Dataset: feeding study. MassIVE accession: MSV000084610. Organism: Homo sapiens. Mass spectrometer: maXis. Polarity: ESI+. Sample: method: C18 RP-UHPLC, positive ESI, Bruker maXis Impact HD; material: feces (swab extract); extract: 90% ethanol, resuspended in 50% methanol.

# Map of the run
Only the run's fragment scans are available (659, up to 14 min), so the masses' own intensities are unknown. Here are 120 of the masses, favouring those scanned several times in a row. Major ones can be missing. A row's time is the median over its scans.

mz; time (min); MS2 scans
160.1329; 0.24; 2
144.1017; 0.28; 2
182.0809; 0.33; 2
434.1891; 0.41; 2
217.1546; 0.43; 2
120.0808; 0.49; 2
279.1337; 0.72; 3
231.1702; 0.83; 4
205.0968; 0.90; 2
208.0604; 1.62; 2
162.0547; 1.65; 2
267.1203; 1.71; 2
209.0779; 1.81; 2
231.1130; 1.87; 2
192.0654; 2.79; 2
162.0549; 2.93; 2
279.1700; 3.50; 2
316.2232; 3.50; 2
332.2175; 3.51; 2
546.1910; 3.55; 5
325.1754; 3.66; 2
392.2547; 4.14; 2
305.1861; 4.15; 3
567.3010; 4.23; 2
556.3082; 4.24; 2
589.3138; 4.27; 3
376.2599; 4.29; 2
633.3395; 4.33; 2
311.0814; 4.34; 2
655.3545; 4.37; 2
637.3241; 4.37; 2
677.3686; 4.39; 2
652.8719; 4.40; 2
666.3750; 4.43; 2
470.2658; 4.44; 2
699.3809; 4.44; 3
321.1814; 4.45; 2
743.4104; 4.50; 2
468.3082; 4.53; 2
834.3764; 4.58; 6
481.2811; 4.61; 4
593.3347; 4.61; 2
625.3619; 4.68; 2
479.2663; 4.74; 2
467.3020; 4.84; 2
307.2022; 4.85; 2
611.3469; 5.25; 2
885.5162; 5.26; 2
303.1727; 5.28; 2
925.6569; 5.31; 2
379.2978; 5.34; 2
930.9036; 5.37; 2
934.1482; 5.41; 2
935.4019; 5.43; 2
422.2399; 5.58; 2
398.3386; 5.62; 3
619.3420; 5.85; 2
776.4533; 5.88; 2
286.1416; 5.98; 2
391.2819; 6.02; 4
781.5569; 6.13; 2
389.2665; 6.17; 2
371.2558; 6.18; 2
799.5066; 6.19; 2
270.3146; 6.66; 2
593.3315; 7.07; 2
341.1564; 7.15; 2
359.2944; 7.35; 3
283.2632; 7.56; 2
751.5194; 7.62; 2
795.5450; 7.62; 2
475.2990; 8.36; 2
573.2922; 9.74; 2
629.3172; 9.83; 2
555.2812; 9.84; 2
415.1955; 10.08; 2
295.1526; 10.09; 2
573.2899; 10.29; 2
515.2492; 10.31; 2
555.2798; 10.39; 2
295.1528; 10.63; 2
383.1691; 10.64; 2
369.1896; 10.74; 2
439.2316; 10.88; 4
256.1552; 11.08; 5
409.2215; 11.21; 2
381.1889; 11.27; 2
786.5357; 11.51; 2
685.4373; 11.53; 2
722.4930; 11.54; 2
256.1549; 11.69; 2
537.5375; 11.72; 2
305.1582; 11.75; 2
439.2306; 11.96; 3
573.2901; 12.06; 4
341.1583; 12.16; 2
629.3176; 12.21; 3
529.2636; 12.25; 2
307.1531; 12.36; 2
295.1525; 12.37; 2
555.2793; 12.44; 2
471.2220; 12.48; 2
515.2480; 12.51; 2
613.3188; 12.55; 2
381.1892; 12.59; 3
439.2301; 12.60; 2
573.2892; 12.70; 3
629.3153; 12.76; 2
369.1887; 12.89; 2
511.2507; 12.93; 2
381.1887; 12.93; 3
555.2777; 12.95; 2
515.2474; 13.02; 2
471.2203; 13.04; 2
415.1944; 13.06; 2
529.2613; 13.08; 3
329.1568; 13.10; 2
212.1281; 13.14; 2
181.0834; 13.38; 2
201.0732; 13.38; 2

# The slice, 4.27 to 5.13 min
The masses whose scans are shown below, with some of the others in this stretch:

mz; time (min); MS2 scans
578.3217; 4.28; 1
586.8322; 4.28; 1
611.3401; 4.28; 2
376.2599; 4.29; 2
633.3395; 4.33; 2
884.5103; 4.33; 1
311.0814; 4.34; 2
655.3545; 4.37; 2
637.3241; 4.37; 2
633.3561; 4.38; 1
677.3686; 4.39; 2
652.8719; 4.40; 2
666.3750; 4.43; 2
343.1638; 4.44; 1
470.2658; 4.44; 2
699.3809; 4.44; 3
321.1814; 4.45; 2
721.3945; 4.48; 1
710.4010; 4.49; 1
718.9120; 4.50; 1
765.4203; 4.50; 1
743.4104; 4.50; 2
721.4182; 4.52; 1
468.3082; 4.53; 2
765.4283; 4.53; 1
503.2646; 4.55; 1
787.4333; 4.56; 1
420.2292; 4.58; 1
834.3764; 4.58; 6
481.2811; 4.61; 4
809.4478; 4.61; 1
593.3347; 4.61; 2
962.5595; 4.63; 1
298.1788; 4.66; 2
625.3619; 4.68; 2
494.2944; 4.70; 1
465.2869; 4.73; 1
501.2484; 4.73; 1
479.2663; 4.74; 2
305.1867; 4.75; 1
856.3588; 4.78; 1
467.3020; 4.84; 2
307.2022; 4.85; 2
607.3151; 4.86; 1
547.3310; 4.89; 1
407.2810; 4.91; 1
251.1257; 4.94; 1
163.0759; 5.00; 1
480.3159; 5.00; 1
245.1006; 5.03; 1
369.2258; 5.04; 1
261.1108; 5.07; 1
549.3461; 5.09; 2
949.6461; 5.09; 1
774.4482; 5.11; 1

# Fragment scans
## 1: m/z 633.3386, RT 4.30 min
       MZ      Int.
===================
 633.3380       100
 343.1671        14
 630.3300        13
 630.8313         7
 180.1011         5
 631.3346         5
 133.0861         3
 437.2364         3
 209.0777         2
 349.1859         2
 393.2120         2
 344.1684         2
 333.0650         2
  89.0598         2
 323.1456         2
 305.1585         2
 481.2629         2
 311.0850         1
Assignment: By mass alone: 89.0598 C4H9O2+.

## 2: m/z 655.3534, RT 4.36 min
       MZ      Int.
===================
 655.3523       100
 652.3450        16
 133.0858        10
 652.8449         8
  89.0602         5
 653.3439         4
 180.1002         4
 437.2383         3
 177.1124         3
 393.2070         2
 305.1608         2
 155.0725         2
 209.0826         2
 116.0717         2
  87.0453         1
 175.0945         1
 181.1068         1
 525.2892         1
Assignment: By mass alone: 116.0717 C5H10NO2+, 89.0602 C4H9O2+, 87.0453 C4H7O2+. Possible markers: 89.0602 (polyethylene glycol unit).

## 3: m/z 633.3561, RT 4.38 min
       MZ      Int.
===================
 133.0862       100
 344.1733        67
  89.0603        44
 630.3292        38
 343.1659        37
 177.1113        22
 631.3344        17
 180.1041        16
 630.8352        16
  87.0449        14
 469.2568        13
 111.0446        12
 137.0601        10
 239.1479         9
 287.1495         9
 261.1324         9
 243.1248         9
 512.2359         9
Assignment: By mass alone: 89.0603 C4H9O2+, 87.0449 C4H7O2+. Possible markers: 89.0603 (polyethylene glycol unit).

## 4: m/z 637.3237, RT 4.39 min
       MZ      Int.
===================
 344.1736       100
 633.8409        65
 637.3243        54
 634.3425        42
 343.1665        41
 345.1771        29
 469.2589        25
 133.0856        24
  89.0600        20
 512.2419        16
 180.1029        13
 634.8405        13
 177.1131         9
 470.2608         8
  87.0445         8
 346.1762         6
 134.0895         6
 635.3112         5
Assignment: By mass alone: 89.0600 C4H9O2+, 87.0445 C4H7O2+. Possible markers: 89.0600 (polyethylene glycol unit).

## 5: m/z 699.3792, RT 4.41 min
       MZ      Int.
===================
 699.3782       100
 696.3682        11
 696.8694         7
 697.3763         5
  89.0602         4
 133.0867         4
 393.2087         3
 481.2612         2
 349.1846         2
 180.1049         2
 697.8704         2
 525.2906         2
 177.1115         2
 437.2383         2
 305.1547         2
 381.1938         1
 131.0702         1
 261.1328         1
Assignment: By mass alone: 89.0602 C4H9O2+. Possible markers: 89.0602 (polyethylene glycol unit).

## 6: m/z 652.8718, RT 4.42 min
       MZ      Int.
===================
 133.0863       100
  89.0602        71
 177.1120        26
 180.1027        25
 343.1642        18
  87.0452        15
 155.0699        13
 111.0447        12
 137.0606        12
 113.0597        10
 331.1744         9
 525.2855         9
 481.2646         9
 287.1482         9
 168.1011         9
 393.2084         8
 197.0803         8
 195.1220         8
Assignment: By mass alone: 89.0602 C4H9O2+, 87.0452 C4H7O2+. Possible markers: 89.0602 (polyethylene glycol unit).

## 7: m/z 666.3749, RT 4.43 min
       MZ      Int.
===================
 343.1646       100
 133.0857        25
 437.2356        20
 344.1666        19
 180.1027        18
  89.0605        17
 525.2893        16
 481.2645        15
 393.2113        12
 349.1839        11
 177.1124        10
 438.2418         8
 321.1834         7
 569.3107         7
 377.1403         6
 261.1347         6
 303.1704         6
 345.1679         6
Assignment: By mass alone: 89.0605 C4H9O2+. Possible markers: 89.0605 (polyethylene glycol unit). Candidate ion formulas, none certain: C35H57NO9P+ 0.11.

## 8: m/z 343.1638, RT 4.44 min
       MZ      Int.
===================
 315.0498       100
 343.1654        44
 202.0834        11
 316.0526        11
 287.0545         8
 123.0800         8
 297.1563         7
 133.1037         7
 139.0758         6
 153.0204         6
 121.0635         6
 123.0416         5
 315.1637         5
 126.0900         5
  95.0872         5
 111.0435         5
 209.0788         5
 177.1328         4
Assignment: Ion formula C17H24N2NaO4+; adduct and structure open. This ion alone may not settle the call. Some main peaks are unassigned, so the spectrum may be mixed.

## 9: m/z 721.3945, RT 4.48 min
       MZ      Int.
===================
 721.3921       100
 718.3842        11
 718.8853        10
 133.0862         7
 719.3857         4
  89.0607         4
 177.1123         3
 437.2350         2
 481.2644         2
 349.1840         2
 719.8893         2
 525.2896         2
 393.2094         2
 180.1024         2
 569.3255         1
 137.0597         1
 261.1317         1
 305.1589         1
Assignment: By mass alone: 89.0607 C4H9O2+. Possible markers: 89.0607 (polyethylene glycol unit).

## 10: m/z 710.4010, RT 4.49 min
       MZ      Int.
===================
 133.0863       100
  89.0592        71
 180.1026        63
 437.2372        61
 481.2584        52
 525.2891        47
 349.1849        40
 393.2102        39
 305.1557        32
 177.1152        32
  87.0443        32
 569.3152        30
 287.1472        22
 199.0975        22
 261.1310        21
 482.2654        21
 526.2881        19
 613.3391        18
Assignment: By mass alone: 89.0592 C4H9O2+, 87.0443 C4H7O2+. Possible markers: 89.0592 (polyethylene glycol unit).

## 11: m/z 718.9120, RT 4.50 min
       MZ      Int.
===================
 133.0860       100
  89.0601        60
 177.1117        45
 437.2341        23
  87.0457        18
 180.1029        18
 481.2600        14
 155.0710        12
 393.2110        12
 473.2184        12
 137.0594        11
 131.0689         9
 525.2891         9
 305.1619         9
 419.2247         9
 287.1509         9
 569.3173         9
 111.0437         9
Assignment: By mass alone: 89.0601 C4H9O2+. Possible markers: 89.0601 (polyethylene glycol unit).

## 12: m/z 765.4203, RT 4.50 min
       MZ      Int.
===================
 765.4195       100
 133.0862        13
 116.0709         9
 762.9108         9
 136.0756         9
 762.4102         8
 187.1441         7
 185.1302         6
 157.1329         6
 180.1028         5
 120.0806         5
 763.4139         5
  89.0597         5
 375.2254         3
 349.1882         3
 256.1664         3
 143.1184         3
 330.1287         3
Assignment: By mass alone: 120.0806 C8H10N+, 116.0709 C5H10NO2+, 89.0597 C4H9O2+. Possible markers: 120.0806 (phenylalanine immonium), 89.0597 (polyethylene glycol unit).

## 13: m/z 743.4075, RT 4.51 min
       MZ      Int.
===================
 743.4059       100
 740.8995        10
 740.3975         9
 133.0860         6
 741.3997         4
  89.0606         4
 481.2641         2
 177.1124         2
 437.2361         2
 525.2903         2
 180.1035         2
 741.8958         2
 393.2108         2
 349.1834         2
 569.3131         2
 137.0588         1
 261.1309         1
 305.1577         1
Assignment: By mass alone: 89.0606 C4H9O2+. Possible markers: 89.0606 (polyethylene glycol unit).

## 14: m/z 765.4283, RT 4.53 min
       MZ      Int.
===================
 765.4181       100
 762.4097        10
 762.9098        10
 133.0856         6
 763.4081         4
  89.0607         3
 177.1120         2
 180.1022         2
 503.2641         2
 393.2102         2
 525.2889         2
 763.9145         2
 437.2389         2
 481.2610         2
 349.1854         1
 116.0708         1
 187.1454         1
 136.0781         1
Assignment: By mass alone: 116.0708 C5H10NO2+, 89.0607 C4H9O2+. Possible markers: 89.0607 (polyethylene glycol unit).

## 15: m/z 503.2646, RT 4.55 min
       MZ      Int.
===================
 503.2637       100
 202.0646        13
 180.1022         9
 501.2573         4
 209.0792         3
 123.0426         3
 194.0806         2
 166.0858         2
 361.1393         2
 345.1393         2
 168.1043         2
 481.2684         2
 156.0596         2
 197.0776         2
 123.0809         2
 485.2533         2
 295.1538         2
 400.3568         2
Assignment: Precursor loses H2O to 485.2533.

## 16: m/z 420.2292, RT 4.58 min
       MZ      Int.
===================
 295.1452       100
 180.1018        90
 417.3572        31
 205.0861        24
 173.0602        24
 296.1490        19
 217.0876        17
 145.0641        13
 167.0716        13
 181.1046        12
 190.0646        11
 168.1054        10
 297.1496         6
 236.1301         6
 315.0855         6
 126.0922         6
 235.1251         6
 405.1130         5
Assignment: Tentative composition C25H30N3O3+. A better scan would help confirm this.
Peak formulas, by exact mass:
- 126.0922 C7H12NO+
- 145.0641 C10H9O+
- 167.0716 C9H11O3+
- 173.0602 C11H9O2+
- 180.1018 C10H14NO2+
- 190.0646 C14H8N+
- 205.0861 C12H13O3+
- 217.0876 C13H13O3+
- 295.1452 C18H19N2O2+

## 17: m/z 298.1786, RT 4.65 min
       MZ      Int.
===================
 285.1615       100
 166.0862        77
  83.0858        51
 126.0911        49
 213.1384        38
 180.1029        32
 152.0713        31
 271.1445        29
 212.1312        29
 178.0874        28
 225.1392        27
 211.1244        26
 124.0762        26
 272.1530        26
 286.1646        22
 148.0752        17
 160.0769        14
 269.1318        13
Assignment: By mass alone: 83.0858 C6H11+.

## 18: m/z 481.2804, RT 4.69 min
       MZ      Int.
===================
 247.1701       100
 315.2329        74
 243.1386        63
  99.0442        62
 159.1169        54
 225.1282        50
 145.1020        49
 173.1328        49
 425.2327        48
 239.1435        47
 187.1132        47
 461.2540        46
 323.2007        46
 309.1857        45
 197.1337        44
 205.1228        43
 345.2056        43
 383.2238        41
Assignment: C26H41O8+; most likely C26H40O8 as [M+H]+. No structure assigned. A better scan would help confirm this.
Peak formulas, by exact mass:
- 99.0442 C5H7O2+
- 145.1020 C11H13+
- 159.1169 C12H15+
- 173.1328 C13H17+
- 187.1132 C13H15O+
- 197.1337 C15H17+
- 205.1228 C13H17O2+
- 225.1282 C16H17O+
- 239.1435 C17H19O+
- 243.1386 C16H19O2+
- 247.1701 C16H23O2+
- 315.2329 C21H31O2+
- 345.2056 C21H29O4+
- 383.2238 C24H31O4+

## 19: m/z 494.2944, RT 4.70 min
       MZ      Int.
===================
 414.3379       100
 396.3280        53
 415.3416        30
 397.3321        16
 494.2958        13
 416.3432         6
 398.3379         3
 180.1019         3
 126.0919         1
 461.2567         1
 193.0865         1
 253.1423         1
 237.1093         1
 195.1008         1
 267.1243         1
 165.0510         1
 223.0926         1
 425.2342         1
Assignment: C27H44NO5S+; most likely C27H43NO5S as [M+H]+. No structure assigned.
Peak formulas, by exact mass:
- 396.3280 C27H42NO+ (loss of H2O4S)
- 414.3379 C27H44NO2+ (loss of SO3)
- 494.2958 precursor

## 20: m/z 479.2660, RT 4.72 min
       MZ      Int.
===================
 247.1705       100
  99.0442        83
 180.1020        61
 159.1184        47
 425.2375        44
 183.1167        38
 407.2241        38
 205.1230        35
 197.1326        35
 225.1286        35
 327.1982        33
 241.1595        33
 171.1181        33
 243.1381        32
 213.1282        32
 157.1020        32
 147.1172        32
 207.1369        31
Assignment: C26H39O8+; most likely C26H38O8 as [M+H]+. No structure assigned. A better scan would help confirm this.
Possible structures for C26H38O8 [M+H]+ (probability):
- 15% C=C1CC2C(C)(CCC(=O)O)C(C(C)(C)O)CCC2(C)C2C(=O)OC(C)(C(=O)OC)C(=O)C12C
- 3% C=C1CC2C(C)(CCC(=O)O)C(C(C)(C)O)CCC2(C)C2(C(=O)OC)C(=O)C(C)(O)C(=O)C12C
- 82% none of these
Peak formulas, by exact mass:
- 99.0442 C5H7O2+
- 147.1172 C11H15+
- 157.1020 C12H13+
- 171.1181 C13H15+
- 183.1167 C14H15+
- 197.1326 C15H17+
- 205.1230 C13H17O2+
- 207.1369 C13H19O2+
- 213.1282 C15H17O+
- 225.1286 C16H17O+
- 241.1595 C17H21O+
- 243.1381 C16H19O2+
- 247.1705 C16H23O2+
- 327.1982 C21H27O3+
- 407.2241 C26H31O4+

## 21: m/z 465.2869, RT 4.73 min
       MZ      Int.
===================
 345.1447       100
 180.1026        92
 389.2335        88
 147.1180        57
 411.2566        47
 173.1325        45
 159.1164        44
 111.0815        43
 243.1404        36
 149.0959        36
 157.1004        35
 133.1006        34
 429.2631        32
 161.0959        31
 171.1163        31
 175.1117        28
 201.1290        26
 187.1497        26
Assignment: Precursor loses 3 H2O to 411.2566. By mass alone: 173.1325 C13H17+, 147.1180 C11H15+, 111.0815 C7H11O+.

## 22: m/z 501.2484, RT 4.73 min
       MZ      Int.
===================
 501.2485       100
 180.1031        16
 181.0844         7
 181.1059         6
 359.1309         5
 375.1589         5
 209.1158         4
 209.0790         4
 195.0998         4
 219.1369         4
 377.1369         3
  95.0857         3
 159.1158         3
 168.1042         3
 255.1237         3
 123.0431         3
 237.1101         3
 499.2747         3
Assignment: Comes out with scan 20, and the two masses fit one molecule, C26H38O8, as [M+H]+ there and [M+Na]+ here. From this scan alone: By mass alone: 95.0857 C7H11+. Candidate ion formulas, none certain: C29H33N4O4+ 0.10.

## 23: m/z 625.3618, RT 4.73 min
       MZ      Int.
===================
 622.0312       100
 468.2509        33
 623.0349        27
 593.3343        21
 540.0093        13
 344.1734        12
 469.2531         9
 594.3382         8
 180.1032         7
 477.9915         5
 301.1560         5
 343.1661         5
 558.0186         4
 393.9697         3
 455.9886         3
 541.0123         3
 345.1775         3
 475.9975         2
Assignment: Tentative composition C34H49N4O7+. A better scan would help confirm this. Some main peaks are unassigned, so the spectrum may be mixed.

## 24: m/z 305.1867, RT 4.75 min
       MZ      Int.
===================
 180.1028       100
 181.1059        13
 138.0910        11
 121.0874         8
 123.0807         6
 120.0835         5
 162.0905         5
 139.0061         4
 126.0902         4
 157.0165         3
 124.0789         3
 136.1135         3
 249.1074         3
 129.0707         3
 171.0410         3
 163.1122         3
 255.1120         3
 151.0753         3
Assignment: Candidate ion formulas, none certain: C17H25N2O3+ 0.17.

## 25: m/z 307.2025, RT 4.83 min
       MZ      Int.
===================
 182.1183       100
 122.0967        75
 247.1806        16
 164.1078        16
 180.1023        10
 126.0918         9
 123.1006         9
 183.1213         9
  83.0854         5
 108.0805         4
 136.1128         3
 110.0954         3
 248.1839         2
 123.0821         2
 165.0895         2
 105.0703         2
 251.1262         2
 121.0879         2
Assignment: Tentative composition C17H27N2O3+.
Peak formulas, by exact mass:
- 83.0854 C6H11+
- 122.0967 C8H12N+
- 126.0918 C7H12NO+
- 164.1078 C10H14NO+
- 180.1023 C10H14NO2+
- 182.1183 C10H16NO2+
- 247.1806 C15H23N2O+ (loss of C2H4O2)

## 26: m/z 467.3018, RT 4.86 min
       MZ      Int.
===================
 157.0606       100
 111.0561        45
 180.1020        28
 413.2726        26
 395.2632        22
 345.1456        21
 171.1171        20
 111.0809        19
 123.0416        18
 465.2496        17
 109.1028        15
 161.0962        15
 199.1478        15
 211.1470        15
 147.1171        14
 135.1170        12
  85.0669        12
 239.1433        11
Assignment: Precursor loses 3 H2O to 413.2726. By mass alone: 171.1171 C13H15+, 147.1171 C11H15+, 135.1170 C10H15+, 111.0561 C5H7N2O+.

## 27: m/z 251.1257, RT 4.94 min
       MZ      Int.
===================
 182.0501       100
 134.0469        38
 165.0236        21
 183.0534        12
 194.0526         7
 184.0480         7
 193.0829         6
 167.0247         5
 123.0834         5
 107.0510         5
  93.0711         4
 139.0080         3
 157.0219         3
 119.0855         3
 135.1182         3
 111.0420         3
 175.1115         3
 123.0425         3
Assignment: Tentative composition C12H20NaO4+. The call may need more than this one scan. Some main peaks are unassigned, so the spectrum may be mixed.

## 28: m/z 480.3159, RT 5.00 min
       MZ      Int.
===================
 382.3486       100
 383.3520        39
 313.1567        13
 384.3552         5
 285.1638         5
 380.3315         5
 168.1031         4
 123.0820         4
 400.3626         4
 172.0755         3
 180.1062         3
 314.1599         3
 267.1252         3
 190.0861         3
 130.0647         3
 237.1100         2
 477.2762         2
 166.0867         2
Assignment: C27H46NO4S+; most likely C27H45NO4S as [M+H]+. No structure assigned.
Peak formulas, by exact mass:
- 168.1031 C9H14NO2+
- 382.3486 C27H44N+ (loss of H2O4S)

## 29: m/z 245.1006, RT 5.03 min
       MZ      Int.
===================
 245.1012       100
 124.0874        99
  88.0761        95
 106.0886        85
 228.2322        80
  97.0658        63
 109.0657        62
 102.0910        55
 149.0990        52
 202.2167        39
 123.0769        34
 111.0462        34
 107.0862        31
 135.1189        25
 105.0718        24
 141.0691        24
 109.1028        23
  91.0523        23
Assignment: By mass alone: 109.0657 C7H9O+, 107.0862 C8H11+, 88.0761 C4H10NO+.

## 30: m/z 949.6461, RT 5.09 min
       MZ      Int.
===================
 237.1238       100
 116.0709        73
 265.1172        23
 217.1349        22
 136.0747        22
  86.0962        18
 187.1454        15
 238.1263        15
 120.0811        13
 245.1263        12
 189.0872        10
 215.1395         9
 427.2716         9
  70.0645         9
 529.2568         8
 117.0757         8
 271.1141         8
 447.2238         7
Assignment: By mass alone: 120.0811 C8H10N+, 116.0709 C5H10NO2+, 86.0962 C5H12N+, 70.0645 C4H8N+. Possible markers: 86.0962 (leucine or isoleucine immonium).

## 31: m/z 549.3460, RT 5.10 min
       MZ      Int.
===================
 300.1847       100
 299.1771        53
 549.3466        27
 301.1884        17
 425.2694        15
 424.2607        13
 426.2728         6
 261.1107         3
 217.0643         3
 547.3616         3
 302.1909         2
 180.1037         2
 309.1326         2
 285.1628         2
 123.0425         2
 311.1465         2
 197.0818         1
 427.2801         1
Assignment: C32H45N4O4+; most likely C32H44N4O4 as [M+H]+. No structure assigned. Class: Tetrapyrroles and derivatives. A better scan would help confirm this.
Peak formulas, by exact mass:
- 425.2694 C27H37O4+
- 549.3466 precursor

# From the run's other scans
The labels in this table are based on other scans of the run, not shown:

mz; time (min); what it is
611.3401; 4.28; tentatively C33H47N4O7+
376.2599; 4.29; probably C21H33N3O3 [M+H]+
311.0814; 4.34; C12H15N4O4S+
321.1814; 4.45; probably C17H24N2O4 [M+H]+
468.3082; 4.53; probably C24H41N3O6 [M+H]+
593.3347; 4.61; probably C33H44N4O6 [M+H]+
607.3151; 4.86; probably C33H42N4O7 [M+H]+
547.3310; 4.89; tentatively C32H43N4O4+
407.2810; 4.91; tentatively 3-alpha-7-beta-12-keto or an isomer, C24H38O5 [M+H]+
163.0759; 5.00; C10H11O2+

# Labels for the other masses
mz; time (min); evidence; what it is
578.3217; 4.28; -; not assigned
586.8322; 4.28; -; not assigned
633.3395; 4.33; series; probably a PEG-type polymer or detergent, in a series 44.026 Da apart in neutral mass
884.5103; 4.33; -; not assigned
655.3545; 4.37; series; probably a PEG-type polymer or detergent, in a series 44.026 Da apart in neutral mass
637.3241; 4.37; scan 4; not assigned
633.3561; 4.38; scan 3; not assigned
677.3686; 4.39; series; probably a PEG-type polymer or detergent, in a series 44.026 Da apart in neutral mass
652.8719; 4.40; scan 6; not assigned
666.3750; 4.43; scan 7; not assigned
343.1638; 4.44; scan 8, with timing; probably [M+Na]+ of the molecule that gives 321.1814 (C17H24N2O4)
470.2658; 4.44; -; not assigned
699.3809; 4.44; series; probably a PEG-type polymer or detergent, in a series 44.026 Da apart in neutral mass
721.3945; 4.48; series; probably a PEG-type polymer or detergent, in a series 44.026 Da apart in neutral mass
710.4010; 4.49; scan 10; not assigned
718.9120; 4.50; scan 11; not assigned
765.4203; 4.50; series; probably a PEG-type polymer or detergent, in a series 44.026 Da apart in neutral mass
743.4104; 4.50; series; probably a PEG-type polymer or detergent, in a series 44.026 Da apart in neutral mass
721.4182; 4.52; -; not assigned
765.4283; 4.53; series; probably a PEG-type polymer or detergent, in a series 44.026 Da apart in neutral mass
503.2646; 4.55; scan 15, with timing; probably [M+Na]+ of the molecule that gives 481.2811 (C26H40O8)
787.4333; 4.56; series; probably a PEG-type polymer or detergent, in a series 44.026 Da apart in neutral mass
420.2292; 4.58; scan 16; tentatively C25H30N3O3+
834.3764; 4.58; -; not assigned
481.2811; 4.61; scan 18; probably C26H40O8 [M+H]+
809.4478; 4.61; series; probably a PEG-type polymer or detergent, in a series 44.026 Da apart in neutral mass
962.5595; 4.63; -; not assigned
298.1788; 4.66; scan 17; not assigned
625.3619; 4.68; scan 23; tentatively C34H49N4O7+ (the spectrum may be mixed)
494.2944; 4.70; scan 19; probably C27H43NO5S [M+H]+
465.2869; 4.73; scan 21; not assigned
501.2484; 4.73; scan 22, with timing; probably [M+Na]+ of the molecule that gives 479.2663 (C26H38O8)
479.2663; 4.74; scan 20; probably C26H38O8 [M+H]+
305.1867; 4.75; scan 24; not assigned
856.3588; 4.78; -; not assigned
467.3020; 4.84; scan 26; not assigned
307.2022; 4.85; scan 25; tentatively C17H27N2O3+
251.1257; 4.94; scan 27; tentatively C12H20NaO4+ (the spectrum may be mixed)
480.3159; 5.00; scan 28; probably C27H45NO4S [M+H]+
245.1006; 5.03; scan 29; not assigned
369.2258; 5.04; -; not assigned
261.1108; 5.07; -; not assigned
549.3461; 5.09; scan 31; probably C32H44N4O4 [M+H]+
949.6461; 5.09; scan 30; not assigned
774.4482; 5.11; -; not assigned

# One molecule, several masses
- At 4.45 min, 2 masses probably come from one molecule, C17H24N2O4: 321.1814 [M+H]+ and 343.1638 [M+Na]+.
- At 4.61 min, 2 masses probably come from one molecule, C26H40O8: 481.2811 [M+H]+ and 503.2646 [M+Na]+.
- At 4.74 min, 2 masses probably come from one molecule, C26H38O8: 479.2663 [M+H]+ and 501.2484 [M+Na]+.